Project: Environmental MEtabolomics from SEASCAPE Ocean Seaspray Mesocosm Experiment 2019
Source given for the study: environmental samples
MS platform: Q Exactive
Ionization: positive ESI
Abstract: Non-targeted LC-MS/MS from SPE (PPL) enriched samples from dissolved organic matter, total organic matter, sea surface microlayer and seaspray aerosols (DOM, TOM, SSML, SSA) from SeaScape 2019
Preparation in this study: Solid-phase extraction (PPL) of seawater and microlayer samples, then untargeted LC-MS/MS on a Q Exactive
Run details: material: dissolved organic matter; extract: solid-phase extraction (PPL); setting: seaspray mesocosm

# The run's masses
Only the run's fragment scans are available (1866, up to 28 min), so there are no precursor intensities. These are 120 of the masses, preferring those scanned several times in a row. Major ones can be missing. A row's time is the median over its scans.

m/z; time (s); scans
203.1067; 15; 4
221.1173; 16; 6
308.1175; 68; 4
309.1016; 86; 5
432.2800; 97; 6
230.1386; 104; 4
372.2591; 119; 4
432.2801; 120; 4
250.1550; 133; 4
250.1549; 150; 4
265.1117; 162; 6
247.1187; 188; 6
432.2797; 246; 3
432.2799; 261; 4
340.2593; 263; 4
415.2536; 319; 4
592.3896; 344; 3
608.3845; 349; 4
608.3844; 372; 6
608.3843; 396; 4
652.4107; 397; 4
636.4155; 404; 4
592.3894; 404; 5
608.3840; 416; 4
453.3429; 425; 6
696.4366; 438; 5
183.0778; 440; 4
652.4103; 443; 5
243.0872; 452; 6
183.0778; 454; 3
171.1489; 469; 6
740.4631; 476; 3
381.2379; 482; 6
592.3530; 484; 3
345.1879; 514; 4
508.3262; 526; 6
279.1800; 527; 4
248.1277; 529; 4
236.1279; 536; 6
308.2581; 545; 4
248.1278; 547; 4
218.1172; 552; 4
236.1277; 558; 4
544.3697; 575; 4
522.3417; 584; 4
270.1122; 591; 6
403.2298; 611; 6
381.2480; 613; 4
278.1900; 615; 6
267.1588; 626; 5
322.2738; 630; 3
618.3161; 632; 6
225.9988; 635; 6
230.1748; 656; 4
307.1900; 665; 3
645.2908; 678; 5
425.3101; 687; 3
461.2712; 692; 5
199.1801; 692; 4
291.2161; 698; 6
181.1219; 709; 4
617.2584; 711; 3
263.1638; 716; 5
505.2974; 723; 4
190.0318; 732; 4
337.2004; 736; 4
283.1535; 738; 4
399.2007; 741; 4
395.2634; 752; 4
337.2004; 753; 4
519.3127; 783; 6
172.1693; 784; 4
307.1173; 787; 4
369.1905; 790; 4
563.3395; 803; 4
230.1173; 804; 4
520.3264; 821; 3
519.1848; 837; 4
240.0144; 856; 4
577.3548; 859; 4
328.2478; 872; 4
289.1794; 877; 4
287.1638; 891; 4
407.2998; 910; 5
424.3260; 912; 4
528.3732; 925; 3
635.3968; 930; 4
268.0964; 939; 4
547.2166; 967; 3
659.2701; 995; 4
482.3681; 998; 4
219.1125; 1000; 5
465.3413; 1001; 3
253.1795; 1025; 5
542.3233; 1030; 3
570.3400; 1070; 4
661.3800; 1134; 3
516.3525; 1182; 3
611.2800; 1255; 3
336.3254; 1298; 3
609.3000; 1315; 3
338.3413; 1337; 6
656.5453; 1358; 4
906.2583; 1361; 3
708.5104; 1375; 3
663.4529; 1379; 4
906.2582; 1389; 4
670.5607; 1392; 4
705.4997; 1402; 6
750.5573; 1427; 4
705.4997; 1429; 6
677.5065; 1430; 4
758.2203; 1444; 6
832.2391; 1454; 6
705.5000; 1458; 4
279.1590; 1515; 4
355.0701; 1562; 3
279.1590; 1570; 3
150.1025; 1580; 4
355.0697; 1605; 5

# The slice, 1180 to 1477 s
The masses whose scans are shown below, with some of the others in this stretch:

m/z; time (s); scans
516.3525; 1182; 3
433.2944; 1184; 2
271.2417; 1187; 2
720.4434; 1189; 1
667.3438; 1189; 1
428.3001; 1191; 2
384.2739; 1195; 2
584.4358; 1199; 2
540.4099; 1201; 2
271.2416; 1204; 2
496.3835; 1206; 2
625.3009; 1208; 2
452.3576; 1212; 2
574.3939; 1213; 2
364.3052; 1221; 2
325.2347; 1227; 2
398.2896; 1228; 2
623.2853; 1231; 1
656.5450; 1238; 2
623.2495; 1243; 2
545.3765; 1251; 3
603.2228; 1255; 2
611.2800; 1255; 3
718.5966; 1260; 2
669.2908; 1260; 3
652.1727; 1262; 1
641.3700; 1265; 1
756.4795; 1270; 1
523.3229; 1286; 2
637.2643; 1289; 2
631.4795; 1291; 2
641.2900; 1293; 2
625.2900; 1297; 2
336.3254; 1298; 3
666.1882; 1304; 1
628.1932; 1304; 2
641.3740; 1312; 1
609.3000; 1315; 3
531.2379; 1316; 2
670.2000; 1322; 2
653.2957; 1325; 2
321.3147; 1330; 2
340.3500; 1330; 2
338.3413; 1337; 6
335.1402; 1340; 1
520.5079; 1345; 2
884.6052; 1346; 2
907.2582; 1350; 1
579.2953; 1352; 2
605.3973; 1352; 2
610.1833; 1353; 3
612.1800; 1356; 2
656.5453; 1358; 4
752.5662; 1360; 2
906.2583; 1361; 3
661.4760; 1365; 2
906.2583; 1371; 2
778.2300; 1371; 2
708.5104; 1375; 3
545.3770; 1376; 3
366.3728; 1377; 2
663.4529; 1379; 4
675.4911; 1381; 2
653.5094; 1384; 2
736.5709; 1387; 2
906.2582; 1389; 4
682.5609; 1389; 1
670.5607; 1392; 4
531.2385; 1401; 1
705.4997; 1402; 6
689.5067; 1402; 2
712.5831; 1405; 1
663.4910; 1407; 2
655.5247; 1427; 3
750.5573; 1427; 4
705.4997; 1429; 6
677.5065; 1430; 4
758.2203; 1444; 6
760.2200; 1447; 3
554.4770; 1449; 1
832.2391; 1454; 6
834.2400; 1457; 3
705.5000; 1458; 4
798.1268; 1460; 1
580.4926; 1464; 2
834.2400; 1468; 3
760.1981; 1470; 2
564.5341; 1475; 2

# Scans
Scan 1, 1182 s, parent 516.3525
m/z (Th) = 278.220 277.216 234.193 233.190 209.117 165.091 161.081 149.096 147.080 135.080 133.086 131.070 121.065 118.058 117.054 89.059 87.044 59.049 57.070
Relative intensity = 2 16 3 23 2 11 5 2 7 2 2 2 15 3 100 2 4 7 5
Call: Ion C27H50NO8+, likely [M+NH4]+ of C27H46O8; structure open. (p = 0.98). Class: Benzene and substituted derivatives.
Structure candidates for C27H46O8 [M+NH4]+, most likely first: COC(=O)COCCOCCOCCOCCOCCOc1ccc(C(C)(C)CC(C)(C)C)cc1 (in silico) (23%); something else (77%)
Peak assignments: 57.070 = C4H9+; 59.049 = C3H7O+; 87.044 = C4H7O2+; 117.054 = C5H9O3+; 121.065 = C8H9O+; 147.080 = C10H11O+; 161.081 = C7H13O4+; 165.091 = C10H13O2+; 233.190 = C16H25O+; 277.216 = C18H29O2+

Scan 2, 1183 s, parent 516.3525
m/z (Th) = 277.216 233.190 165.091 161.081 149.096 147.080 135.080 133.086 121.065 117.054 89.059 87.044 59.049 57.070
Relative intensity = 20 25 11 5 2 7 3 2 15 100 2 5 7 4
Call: Ion C27H50NO8+, likely [M+NH4]+ of C27H46O8; structure open. (p = 0.99). Class: Benzene and substituted derivatives.
Structure candidates for C27H46O8 [M+NH4]+, most likely first: COC(=O)COCCOCCOCCOCCOCCOc1ccc(C(C)(C)CC(C)(C)C)cc1 (in silico) (23%); something else (77%)
Peak assignments: 57.070 = C4H9+; 59.049 = C3H7O+; 87.044 = C4H7O2+; 117.054 = C5H9O3+; 121.065 = C8H9O+; 147.080 = C10H11O+; 161.081 = C7H13O4+; 165.091 = C10H13O2+; 233.190 = C16H25O+; 277.216 = C18H29O2+

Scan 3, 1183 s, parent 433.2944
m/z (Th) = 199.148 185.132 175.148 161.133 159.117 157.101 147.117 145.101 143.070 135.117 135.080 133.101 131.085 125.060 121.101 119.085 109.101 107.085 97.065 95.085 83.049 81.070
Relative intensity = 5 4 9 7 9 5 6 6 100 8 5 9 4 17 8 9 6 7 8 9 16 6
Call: Ion formula C26H41O5+; adduct and structure open. (p = 1.00).
Peak assignments: 81.070 = C6H9+; 83.049 = C5H7O+; 95.085 = C7H11+; 97.065 = C6H9O+; 107.085 = C8H11+; 109.101 = C8H13+; 119.085 = C9H11+; 121.101 = C9H13+; 125.060 = C7H9O2+; 131.085 = C10H11+; 133.101 = C10H13+; 135.080 = C9H11O+; 135.117 = C10H15+; 143.070 = C7H11O3+; 145.101 = C11H13+; 147.117 = C11H15+; 157.101 = C12H13+; 159.117 = C12H15+; 161.133 = C12H17+; 175.148 = C13H19+; 185.132 = C14H17+; 199.148 = C15H19+

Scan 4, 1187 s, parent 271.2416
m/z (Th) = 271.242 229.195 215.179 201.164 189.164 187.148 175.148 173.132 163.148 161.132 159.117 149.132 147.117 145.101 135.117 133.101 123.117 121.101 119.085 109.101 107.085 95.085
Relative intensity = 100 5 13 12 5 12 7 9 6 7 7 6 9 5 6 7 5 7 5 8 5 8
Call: Ion formula C20H31+; adduct and structure open. (p = 1.00).
Peak assignments: 95.085 = C7H11+; 107.085 = C8H11+; 109.101 = C8H13+; 119.085 = C9H11+; 121.101 = C9H13+; 123.117 = C9H15+; 133.101 = C10H13+; 135.117 = C10H15+; 145.101 = C11H13+; 147.117 = C11H15+; 149.132 = C11H17+; 159.117 = C12H15+; 161.132 = C12H17+; 163.148 = C12H19+; 173.132 = C13H17+ (loss of C7H14); 175.148 = C13H19+ (loss of C7H12); 187.148 = C14H19+ (loss of C6H12); 189.164 = C14H21+ (loss of C6H10); 201.164 = C15H21+ (loss of C5H10); 215.179 = C16H23+ (loss of C4H8); 229.195 = C17H25+ (loss of C3H6); 271.242 = C20H31+ (precursor)

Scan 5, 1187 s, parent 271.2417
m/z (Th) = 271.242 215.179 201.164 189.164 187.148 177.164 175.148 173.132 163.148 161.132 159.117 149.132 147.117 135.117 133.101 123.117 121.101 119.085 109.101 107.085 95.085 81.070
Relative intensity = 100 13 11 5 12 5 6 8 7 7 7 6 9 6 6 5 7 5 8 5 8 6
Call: Ion formula C20H31+; adduct and structure open. (p = 1.00).
Peak assignments: 81.070 = C6H9+; 95.085 = C7H11+; 107.085 = C8H11+; 109.101 = C8H13+; 119.085 = C9H11+; 121.101 = C9H13+; 123.117 = C9H15+; 133.101 = C10H13+; 135.117 = C10H15+; 147.117 = C11H15+; 149.132 = C11H17+; 159.117 = C12H15+; 161.132 = C12H17+; 163.148 = C12H19+; 173.132 = C13H17+ (loss of C7H14); 175.148 = C13H19+ (loss of C7H12); 177.164 = C13H21+ (loss of C7H10); 187.148 = C14H19+ (loss of C6H12); 189.164 = C14H21+ (loss of C6H10); 201.164 = C15H21+ (loss of C5H10); 215.179 = C16H23+ (loss of C4H8); 271.242 = C20H31+ (precursor)

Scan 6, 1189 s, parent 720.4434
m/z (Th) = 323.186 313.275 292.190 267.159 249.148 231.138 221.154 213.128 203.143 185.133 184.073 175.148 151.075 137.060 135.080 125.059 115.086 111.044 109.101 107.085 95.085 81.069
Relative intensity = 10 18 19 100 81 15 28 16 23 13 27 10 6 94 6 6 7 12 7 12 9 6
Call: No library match. No formula scored well. Small ions: 137.060 C8H9O2+, 135.080 C9H11O+, 125.059 C7H9O2+, 115.086 C5H11N2O+, 111.044 C6H7O2+, 109.101 C8H13+, 107.085 C8H11+, 95.085 C7H11+, 81.069 C6H9+.

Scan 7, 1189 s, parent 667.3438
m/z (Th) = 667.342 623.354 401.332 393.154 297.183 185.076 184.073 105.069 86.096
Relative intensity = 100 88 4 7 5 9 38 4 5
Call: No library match. No formula scored well. Precursor loses CO2 to 623.354. Small ions: 105.069 C8H9+, 86.096 C5H12N+.

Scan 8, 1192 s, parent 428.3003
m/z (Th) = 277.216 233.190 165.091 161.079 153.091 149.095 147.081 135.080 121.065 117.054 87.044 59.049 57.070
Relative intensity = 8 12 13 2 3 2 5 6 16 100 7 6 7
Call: Ion C23H42NO6+, likely [M+NH4]+ of C23H38O6; structure open. (p = 0.97). Class: Benzene and substituted derivatives.
Structure candidates for C23H38O6 [M+NH4]+, most likely first: COC(=O)COCCOCCOCCOc1ccc(C(C)(C)CC(C)(C)C)cc1 (in silico) (20%); CCCCCCCCc1ccc(OCCOCCOCCOCC(=O)OC)cc1 (4%); something else (76%)
Peak assignments: 57.070 = C4H9+; 59.049 = C3H7O+; 87.044 = C4H7O2+; 117.054 = C5H9O3+; 121.065 = C8H9O+; 135.080 = C9H11O+; 147.081 = C10H11O+; 165.091 = C10H13O2+; 233.190 = C16H25O+; 277.216 = C18H29O2+

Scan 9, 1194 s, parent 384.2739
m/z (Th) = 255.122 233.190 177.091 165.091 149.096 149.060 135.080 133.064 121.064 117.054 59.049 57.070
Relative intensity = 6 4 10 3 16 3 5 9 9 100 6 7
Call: Ion formula C21H38NO5+; adduct and structure open. (p = 1.00). Class: Benzene and substituted derivatives.
Peak assignments: 57.070 = C4H9+; 59.049 = C3H7O+; 117.054 = C5H9O3+; 121.064 = C8H9O+; 133.064 = C9H9O+; 135.080 = C9H11O+; 149.096 = C10H13O+; 177.091 = C11H13O2+; 255.122 = C13H19O5+

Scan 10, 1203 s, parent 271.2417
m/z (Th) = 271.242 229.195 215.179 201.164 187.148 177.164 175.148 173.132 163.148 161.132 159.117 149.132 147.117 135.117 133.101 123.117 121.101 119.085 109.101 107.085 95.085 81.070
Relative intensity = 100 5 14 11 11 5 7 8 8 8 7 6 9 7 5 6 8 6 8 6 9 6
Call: Ion formula C20H31+; adduct and structure open. (p = 1.00).
Peak assignments: 81.070 = C6H9+; 95.085 = C7H11+; 107.085 = C8H11+; 109.101 = C8H13+; 119.085 = C9H11+; 121.101 = C9H13+; 123.117 = C9H15+; 133.101 = C10H13+; 135.117 = C10H15+; 147.117 = C11H15+; 149.132 = C11H17+; 159.117 = C12H15+; 161.132 = C12H17+; 163.148 = C12H19+; 173.132 = C13H17+ (loss of C7H14); 175.148 = C13H19+ (loss of C7H12); 177.164 = C13H21+ (loss of C7H10); 187.148 = C14H19+ (loss of C6H12); 201.164 = C15H21+ (loss of C5H10); 215.179 = C16H23+ (loss of C4H8); 229.195 = C17H25+ (loss of C3H6); 271.242 = C20H31+ (precursor)

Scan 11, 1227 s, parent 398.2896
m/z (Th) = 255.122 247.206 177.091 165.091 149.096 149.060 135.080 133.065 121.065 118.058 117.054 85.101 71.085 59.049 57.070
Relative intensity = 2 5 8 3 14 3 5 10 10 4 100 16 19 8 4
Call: Ion formula C22H40NO5+; adduct and structure open. (p = 1.00).
Peak assignments: 57.070 = C4H9+; 59.049 = C3H7O+; 71.085 = C5H11+; 85.101 = C6H13+; 117.054 = C5H9O3+; 121.065 = C8H9O+; 133.065 = C9H9O+; 135.080 = C9H11O+; 149.096 = C10H13O+; 177.091 = C11H13O2+; 247.206 = C17H27O+

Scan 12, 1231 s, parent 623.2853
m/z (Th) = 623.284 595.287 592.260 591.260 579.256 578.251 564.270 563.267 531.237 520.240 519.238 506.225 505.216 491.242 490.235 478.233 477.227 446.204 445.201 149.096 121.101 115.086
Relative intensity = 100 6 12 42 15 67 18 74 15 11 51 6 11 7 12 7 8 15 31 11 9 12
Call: Tentative composition C36H39N4O6+. (p = 0.80). Class: Tetrapyrroles and derivatives.
Structure candidates for C36H38N4O6 [M+H]+, most likely first: C=Cc1c2[nH]c(c1C)C=C1NC(=C3c4[nH]c(c(C)c4C(=O)C3C(=O)OC)C=c3[nH]c(c(C=O)c3CC)=C2)C(CCC(=O)OC)C1C (14%); CC1=C(CCC(=O)O)c2cc3nc(cc4[nH]c(cc5[nH]c(cc1n2)c(C)c5C(C)C=O)c(C)c4C(C)C=O)C(C)=C3CCC(=O)O (6%); C=Cc1c(C)c2cc3nc(cc4nc(cc5[nH]c(cc1[nH]2)c(C)c5C(C)OC(C)=O)C(C)=C4CCC(=O)O)C(CCC(=O)O)=C3C (3%); something else (77%)
Peak assignments: 115.086 = C5H11N2O+; 121.101 = C9H13+; 149.096 = C10H13O+; 477.227 = C30H29N4O2+; 478.233 = C27H32N3O5+; 519.238 = C32H31N4O3+; 531.237 = C33H31N4O3+ (loss of C3H8O3); 591.260 = C35H35N4O5+ (loss of CH4O); 623.284 = C36H39N4O6+ (precursor)

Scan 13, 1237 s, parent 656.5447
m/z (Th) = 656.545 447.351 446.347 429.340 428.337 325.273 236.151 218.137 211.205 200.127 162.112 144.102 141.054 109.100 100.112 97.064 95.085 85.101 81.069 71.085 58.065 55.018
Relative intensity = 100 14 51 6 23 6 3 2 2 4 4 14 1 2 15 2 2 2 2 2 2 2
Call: Ion C38H74NO7+, likely [M+H]+ of C38H73NO7; structure open. (p = 0.98). Class: Glycerolipids.
Structure candidates for C38H73NO7 [M+H]+, most likely first: CCCCCCCCCCCCCC(=O)OCC(COCC(C[N+](C)(C)C)C(=O)[O-])OC(=O)CCCCCCCCCCCCC (16%); something else (84%)
Peak assignments: 58.065 = C3H8N+; 95.085 = C7H11+; 97.064 = C6H9O+; 100.112 = C6H14N+; 109.100 = C8H13+; 144.102 = C7H14NO2+; 162.112 = C7H16NO3+; 200.127 = C10H18NO3+; 325.273 = C20H37O3+; 428.337 = C24H46NO5+; 446.347 = C24H48NO6+; 656.545 = C38H74NO7+ (precursor)

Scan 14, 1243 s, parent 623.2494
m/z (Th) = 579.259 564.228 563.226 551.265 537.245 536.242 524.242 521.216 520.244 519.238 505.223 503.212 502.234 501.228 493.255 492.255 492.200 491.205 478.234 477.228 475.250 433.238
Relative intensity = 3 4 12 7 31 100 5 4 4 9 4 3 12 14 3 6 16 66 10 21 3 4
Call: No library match. Ranked ion formulas (unconfirmed): C35H35N4O7+, score 0.11.

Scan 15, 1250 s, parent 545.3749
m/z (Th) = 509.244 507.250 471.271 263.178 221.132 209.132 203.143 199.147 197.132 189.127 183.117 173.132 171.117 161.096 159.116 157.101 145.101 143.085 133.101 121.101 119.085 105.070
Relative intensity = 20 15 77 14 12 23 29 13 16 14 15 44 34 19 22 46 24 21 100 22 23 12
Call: Ion C40H49O+, likely [M+H]+ of C40H48O; structure open. (p = 0.73). Class: Prenol lipids.
Peak assignments: 105.070 = C8H9+; 119.085 = C9H11+; 121.101 = C9H13+; 133.101 = C10H13+; 143.085 = C11H11+; 145.101 = C11H13+; 157.101 = C12H13+; 159.116 = C12H15+; 161.096 = C11H13O+; 171.117 = C13H15+; 173.132 = C13H17+; 183.117 = C14H15+; 189.127 = C13H17O+; 197.132 = C15H17+; 199.147 = C15H19+; 203.143 = C14H19O+; 209.132 = C16H17+; 221.132 = C17H17+; 263.178 = C20H23+

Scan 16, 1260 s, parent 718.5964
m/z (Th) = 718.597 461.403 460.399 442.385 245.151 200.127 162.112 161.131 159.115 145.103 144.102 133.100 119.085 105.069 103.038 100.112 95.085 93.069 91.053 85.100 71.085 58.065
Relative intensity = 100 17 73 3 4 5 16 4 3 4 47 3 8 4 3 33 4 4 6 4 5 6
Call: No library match. Ranked ion formulas (unconfirmed): C44H80NO6+, score 0.80. Under C44H80NO6+: assigned ions: 460.399 C26H54NO5+, 200.127 C10H18NO3+, 162.112 C7H16NO3+, 133.100 C10H13+, 119.085 C9H11+, 103.038 C4H7O3+, 95.085 C7H11+, 93.069 C7H9+, 91.053 C7H7+, 85.100 C6H13+, 71.085 C5H11+.

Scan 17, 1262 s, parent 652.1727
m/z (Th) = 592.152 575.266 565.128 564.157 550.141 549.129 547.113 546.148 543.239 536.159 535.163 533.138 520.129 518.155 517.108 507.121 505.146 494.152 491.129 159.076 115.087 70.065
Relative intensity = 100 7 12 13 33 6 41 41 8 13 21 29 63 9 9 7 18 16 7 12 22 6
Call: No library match. No formula scored well. Precursor loses C2H4O2 to 592.152, C5H8O4 to 520.129. Small ions: 159.076 C6H11N2O3+, 115.087 C5H11N2O+, 70.065 C4H8N+.

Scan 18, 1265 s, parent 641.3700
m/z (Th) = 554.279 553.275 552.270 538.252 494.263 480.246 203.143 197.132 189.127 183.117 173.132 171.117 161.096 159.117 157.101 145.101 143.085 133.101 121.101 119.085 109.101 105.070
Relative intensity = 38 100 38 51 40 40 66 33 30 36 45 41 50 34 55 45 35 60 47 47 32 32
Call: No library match. No formula scored well. Small ions: 173.132 C13H17+, 171.117 C13H15+, 159.117 C12H15+, 157.101 C12H13+, 145.101 C11H13+, 143.085 C11H11+, 133.101 C10H13+, 121.101 C9H13+, 119.085 C9H11+, 109.101 C8H13+, 105.070 C8H9+.

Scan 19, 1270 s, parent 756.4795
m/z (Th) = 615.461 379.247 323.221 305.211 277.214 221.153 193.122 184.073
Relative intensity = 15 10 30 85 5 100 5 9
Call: Tentative composition C40H71NO10P+. (p = 0.54).
Peak assignments: 184.073 = C5H15NO4P+; 193.122 = C12H17O2+; 221.153 = C14H21O2+; 305.211 = C19H29O3+; 323.221 = C19H31O4+; 379.247 = C22H35O5+; 615.461 = C38H63O6+

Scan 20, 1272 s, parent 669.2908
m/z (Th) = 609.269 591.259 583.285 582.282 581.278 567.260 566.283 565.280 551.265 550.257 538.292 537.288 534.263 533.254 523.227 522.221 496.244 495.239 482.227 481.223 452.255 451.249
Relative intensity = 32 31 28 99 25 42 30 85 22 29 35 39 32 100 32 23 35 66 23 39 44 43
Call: Tentative composition C37H41N4O8+. (p = 0.65).
Peak assignments: 451.249 = C29H31N4O+; 481.223 = C29H29N4O3+; 482.227 = C26H32N3O6+; 522.221 = C28H32N3O7+; 533.254 = C33H33N4O3+; 534.263 = C35H36NO4+; 537.288 = C35H39NO4+•; 538.292 = C33H38N4O3+•; 550.257 = C35H36NO5+; 565.280 = C34H37N4O4+; 567.260 = C33H35N4O5+; 581.278 = C36H39NO6+•; 591.259 = C35H35N4O5+ (loss of C2H6O3); 609.269 = C35H37N4O6+ (loss of C2H4O2)

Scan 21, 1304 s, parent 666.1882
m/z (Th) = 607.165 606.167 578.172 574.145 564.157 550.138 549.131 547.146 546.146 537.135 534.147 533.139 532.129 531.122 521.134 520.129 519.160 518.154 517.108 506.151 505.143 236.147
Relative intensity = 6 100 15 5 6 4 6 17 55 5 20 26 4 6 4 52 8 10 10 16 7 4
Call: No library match. No formula scored well. Precursor loses C2H4O2 to 606.167, C5H8O4 to 534.147, C6H10O4 to 520.129.

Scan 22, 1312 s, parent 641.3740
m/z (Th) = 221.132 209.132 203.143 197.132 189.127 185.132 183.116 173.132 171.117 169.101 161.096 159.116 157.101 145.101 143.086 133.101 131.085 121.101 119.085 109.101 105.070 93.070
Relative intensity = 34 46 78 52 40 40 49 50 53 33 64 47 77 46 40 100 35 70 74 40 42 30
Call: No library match. Ranked ion formulas (unconfirmed): C30H57O14+, score 0.87. The first would be C30H56O14 as [M+H]+. Under C30H57O14+: assigned ions: 221.132 C17H17+, 209.132 C16H17+, 203.143 C14H19O+, 197.132 C15H17+, 189.127 C13H17O+, 185.132 C14H17+, 183.116 C14H15+, 173.132 C13H17+, 171.117 C13H15+, 169.101 C13H13+, 161.096 C11H13O+, 159.116 C12H15+, 157.101 C12H13+, 145.101 C11H13+, 143.086 C11H11+, 133.101 C10H13+, 131.085 C10H11+, 121.101 C9H13+, 119.085 C9H11+, 109.101 C8H13+, 105.070 C8H9+, 93.070 C7H9+.

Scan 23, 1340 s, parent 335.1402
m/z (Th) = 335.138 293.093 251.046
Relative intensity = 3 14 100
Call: Ion C18H24O4P+, likely [M+H]+ of C18H23O4P; structure open. (p = 0.91). Class: Organic phosphoric acids and derivatives. This scan alone may not settle the call.
Structure candidates for C18H23O4P [M+H]+, most likely first: bis(2-propan-2-ylphenyl) hydrogen phosphate, CC(C)c1ccccc1OP(=O)(O)Oc1ccccc1C(C)C (6%); bis(4-propan-2-ylphenyl) hydrogen phosphate, CC(C)c1ccc(OP(=O)(O)Oc2ccc(C(C)C)cc2)cc1 (6%); bis(3-propan-2-ylphenyl) hydrogen phosphate, CC(C)c1cccc(OP(=O)(O)Oc2cccc(C(C)C)c2)c1 (6%); something else (82%)
Peak assignments: 251.046 = C12H12O4P+ (loss of C6H12); 293.093 = C15H18O4P+ (loss of C3H6); 335.138 = C18H24O4P+ (precursor)

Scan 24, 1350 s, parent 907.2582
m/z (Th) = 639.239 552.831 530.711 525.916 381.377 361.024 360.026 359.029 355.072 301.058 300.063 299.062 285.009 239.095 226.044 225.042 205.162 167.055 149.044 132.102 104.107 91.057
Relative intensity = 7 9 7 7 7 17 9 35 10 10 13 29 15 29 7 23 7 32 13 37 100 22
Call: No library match. No formula scored well. Small ions: 149.044 C5H9O5+, 132.102 C6H14NO2+, 104.107 C5H14NO+.

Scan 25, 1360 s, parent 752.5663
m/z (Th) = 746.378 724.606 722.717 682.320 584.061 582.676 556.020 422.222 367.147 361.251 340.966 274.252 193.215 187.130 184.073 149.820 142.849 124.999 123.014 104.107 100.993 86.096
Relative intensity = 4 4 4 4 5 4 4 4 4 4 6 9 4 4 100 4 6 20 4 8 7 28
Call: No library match. No formula scored well. Small ions: 104.107 C5H14NO+, 86.096 C5H12N+.

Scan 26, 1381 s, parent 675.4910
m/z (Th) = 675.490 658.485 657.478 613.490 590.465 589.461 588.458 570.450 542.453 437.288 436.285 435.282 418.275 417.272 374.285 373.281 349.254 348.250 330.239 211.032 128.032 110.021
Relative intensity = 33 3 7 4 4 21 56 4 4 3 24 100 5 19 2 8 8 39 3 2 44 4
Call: [M+Na]+ of C37H68N2O7; a weak lead is CC(C)CCCCCCCC=CCCC(=O)OC(CCCCCCCCCCCC(C)C)CC(=O)NCC(=O)NC(CO)C(=O)O or something close to it. (p = 0.52). Class: Carboxylic acids and derivatives.
Structure candidates for C37H68N2O7 [M+Na]+, most likely first: CC(C)CCCCCCCC=CCCC(=O)OC(CCCCCCCCCCCC(C)C)CC(=O)NCC(=O)NC(CO)C(=O)O (41%); CCCCCC=CCCCCCCCC(=O)OC(CCCCCCCC)CCCCCCCC(=O)NCC(=O)NC(CO)C(=O)O (10%); CCCCCC=CCCCCCCCC(=O)OC(CCCCCCC)CCCCCCCCC(=O)NCC(=O)NC(CO)C(=O)O (in silico) (4%); something else (45%)
Peak assignments: 110.021 = C3H5NNaO2+; 128.032 = C3H7NNaO3+; 348.250 = C19H35NNaO3+; 373.281 = C21H38N2NaO2+; 417.272 = C22H38N2NaO4+; 435.282 = C22H40N2NaO5+; 542.453 = C33H61NNaO3+; 588.458 = C34H63NNaO5+ (loss of C3H5NO2); 613.490 = C36H66N2NaO4+ (loss of CH2O3); 657.478 = C37H66N2NaO6+ (loss of H2O); 675.490 = C37H68N2NaO7+ (precursor)

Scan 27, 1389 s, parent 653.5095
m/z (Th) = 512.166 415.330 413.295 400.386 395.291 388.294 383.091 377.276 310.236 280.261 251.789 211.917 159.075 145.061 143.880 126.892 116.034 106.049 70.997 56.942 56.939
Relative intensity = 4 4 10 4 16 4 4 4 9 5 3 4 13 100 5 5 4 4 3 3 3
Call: Comes out with scan 26, and the two masses fit one molecule, C37H68N2O7, as [M+Na]+ there and [M+H]+ here. [M+H]+ of C37H68N2O7; a weak lead is CC(C)CCCCCCCC=CCCC(=O)OC(CCCCCCCCCCCC(C)C)CC(=O)NCC(=O)NC(CO)C(=O)O or something close to it. (p = 0.51). Class: Carboxylic acids and derivatives. This ion alone may not settle the call.
Peak assignments: 145.061 = C5H9N2O3+; 159.075 = C6H11N2O3+; 310.236 = C18H32NO3+; 395.291 = C22H39N2O4+

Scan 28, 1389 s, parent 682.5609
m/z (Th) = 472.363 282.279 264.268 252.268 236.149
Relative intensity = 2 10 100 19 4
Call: A weak lead: HexCer 34:1;O2, C40H77NO8, [M+H-H2O]+. (p = 0.69).
Peak assignments: 236.149 = C10H22NO5+; 252.268 = C17H34N+; 264.268 = C18H34N+; 282.279 = C18H36NO+

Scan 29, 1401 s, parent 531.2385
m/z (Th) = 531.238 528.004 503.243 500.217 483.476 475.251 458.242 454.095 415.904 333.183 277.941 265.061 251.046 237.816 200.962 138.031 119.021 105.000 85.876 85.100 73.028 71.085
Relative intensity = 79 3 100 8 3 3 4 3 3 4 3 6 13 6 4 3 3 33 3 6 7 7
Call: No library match. No formula scored well. Precursor loses CO to 503.243. Small ions: 85.100 C6H13+, 73.028 C3H5O2+, 71.085 C5H11+.

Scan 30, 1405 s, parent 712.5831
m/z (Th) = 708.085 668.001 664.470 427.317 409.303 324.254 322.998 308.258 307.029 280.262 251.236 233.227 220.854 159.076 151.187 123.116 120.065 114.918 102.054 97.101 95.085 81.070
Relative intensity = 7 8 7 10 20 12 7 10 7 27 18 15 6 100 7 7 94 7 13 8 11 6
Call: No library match. Ranked ion formulas (unconfirmed): C40H78N3O7+, score 0.09. Small ions: 159.076 C6H11N2O3+, 120.065 C4H10NO3+, 102.054 C4H8NO2+, 97.101 C7H13+, 95.085 C7H11+, 81.070 C6H9+.

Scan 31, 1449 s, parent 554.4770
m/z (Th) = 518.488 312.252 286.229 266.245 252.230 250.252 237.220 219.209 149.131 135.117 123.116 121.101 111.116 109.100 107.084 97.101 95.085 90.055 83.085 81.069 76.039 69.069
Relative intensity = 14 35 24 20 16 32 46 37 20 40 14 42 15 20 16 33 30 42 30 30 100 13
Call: Ion C33H64NO5+, likely [M+H]+ of C33H63NO5; structure open. (p = 0.95). Class: Carboxylic acids and derivatives.
Structure candidates for C33H63NO5 [M+H]+, most likely first: Topostin B-553, CCCCCCCCCCCCCC(CC(=O)NCC(=O)O)OC(=O)CCCCCCCCCCCC(C)C (15%); CC(C)CCCCCCCCCCCC(=O)OC(CCCCCCCCCCC(C)C)CC(=O)NCC(=O)O (12%); something else (73%)
Peak assignments: 69.069 = C5H9+; 76.039 = C2H6NO2+; 81.069 = C6H9+; 83.085 = C6H11+; 90.055 = C3H8NO2+; 95.085 = C7H11+; 97.101 = C7H13+; 107.084 = C8H11+; 109.100 = C8H13+; 111.116 = C8H15+; 121.101 = C9H13+; 123.116 = C9H15+; 135.117 = C10H15+; 149.131 = C11H17+; 237.220 = C16H29O+; 250.252 = C17H32N+; 286.229 = C20H30O+•; 312.252 = C18H34NO3+

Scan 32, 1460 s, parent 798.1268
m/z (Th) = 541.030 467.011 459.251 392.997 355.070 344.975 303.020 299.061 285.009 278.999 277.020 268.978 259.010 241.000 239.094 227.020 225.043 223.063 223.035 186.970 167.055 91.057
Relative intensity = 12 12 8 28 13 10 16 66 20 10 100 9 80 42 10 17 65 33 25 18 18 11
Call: Reads as siloxane background ion. (p = 0.95)

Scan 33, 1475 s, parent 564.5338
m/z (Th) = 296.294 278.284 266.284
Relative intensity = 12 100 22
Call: Ion C36H70NO3+, likely [M+H]+ of C36H69NO3; structure open. (p = 0.96). Class: Sphingolipids.
Peak assignments: 266.284 = C18H36N+; 278.284 = C19H36N+; 296.294 = C19H38NO+

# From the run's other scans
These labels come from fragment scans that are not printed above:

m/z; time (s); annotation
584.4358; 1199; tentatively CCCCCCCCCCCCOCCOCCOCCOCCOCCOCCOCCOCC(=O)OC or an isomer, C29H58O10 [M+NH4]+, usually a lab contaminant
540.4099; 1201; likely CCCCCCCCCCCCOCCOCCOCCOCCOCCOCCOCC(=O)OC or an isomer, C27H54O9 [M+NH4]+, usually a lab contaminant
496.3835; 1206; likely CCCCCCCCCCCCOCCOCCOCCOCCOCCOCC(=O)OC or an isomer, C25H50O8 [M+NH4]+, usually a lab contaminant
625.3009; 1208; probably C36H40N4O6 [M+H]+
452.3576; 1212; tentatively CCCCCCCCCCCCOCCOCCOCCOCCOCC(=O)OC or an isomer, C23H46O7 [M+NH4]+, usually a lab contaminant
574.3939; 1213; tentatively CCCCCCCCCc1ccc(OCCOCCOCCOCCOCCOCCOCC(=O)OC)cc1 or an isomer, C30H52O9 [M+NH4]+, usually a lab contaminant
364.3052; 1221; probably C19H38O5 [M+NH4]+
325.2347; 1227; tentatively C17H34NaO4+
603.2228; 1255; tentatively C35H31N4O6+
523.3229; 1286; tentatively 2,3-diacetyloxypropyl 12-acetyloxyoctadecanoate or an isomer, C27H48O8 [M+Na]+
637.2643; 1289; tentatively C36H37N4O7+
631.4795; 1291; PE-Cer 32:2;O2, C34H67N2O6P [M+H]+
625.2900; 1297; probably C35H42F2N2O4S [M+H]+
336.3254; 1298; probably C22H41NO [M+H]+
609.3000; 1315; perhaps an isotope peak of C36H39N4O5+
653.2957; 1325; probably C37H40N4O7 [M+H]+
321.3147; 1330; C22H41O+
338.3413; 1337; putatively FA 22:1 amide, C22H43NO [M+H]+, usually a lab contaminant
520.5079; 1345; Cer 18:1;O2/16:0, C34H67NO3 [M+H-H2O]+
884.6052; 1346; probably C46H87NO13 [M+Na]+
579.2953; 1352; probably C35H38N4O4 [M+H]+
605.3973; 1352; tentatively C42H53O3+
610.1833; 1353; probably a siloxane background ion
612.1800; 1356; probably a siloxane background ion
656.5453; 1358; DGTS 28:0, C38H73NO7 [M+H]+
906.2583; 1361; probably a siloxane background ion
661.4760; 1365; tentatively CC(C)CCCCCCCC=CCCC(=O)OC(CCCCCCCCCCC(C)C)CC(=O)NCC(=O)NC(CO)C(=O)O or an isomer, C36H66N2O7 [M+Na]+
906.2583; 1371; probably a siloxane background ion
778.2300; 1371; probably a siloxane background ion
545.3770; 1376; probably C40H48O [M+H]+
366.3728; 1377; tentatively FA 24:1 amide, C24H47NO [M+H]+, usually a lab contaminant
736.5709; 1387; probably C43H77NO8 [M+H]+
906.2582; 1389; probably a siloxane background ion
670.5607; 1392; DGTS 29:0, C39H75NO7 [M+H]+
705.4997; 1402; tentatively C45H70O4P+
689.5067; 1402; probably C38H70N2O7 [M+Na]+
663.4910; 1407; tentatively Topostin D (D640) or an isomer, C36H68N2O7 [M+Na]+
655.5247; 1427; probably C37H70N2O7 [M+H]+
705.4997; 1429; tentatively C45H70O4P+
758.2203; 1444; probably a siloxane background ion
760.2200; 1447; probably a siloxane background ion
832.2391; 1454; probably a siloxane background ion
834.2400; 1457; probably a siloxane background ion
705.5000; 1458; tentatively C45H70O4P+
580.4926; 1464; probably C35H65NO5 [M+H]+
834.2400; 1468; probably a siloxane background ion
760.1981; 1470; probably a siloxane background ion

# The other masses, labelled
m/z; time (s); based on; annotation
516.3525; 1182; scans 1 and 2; probably C27H46O8 [M+NH4]+, in a PEG-type series, so probably a contaminant
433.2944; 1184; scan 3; C26H41O5+
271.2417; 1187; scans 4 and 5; C20H31+
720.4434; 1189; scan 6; unlabelled
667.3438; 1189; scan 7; unlabelled
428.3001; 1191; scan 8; probably C23H38O6 [M+NH4]+
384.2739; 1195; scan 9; C21H38NO5+
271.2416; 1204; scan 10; C20H31+
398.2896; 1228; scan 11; C22H40NO5+
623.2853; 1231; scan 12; tentatively C36H39N4O6+
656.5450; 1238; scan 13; probably C38H73NO7 [M+H]+
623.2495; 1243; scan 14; unlabelled
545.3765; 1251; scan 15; probably C40H48O [M+H]+
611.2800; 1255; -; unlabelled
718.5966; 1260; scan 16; unlabelled
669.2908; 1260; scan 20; tentatively C37H41N4O8+
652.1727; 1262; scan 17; unlabelled
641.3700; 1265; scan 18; unlabelled
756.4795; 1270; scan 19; tentatively C40H71NO10P+
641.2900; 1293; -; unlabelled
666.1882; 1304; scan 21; unlabelled
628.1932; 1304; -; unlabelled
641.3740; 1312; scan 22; unlabelled
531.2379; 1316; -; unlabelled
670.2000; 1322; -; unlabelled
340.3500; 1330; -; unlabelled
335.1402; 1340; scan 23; probably C18H23O4P [M+H]+
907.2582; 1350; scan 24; unlabelled
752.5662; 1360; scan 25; unlabelled
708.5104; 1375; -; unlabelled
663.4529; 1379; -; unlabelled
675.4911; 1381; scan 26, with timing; probably [M+Na]+ of the molecule that gives 653.5094 (C37H68N2O7)
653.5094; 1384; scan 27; tentatively CC(C)CCCCCCCC=CCCC(=O)OC(CCCCCCCCCCCC(C)C)CC(=O)NCC(=O)NC(CO)C(=O)O or an isomer, C37H68N2O7 [M+H]+
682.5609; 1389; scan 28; tentatively HexCer 34:1;O2, C40H77NO8 [M+H-H2O]+
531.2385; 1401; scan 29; unlabelled
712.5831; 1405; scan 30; unlabelled
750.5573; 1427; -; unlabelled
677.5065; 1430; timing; probably [M+Na]+ of the molecule that gives 655.5247 (C37H70N2O7)
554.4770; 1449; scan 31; probably C33H63NO5 [M+H]+
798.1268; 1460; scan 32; probably a siloxane background ion
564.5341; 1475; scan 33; probably C36H69NO3 [M+H]+

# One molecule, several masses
- At 1384 s, 2 masses probably come from one molecule, tentatively CC(C)CCCCCCCC=CCCC(=O)OC(CCCCCCCCCCCC(C)C)CC(=O)NCC(=O)NC(CO)C(=O)O or an isomer (C37H68N2O7): 653.5094 [M+H]+ and 675.4911 [M+Na]+.
- At 1427 s, 2 masses probably come from one molecule, C37H70N2O7: 655.5247 [M+H]+ and 677.5065 [M+Na]+.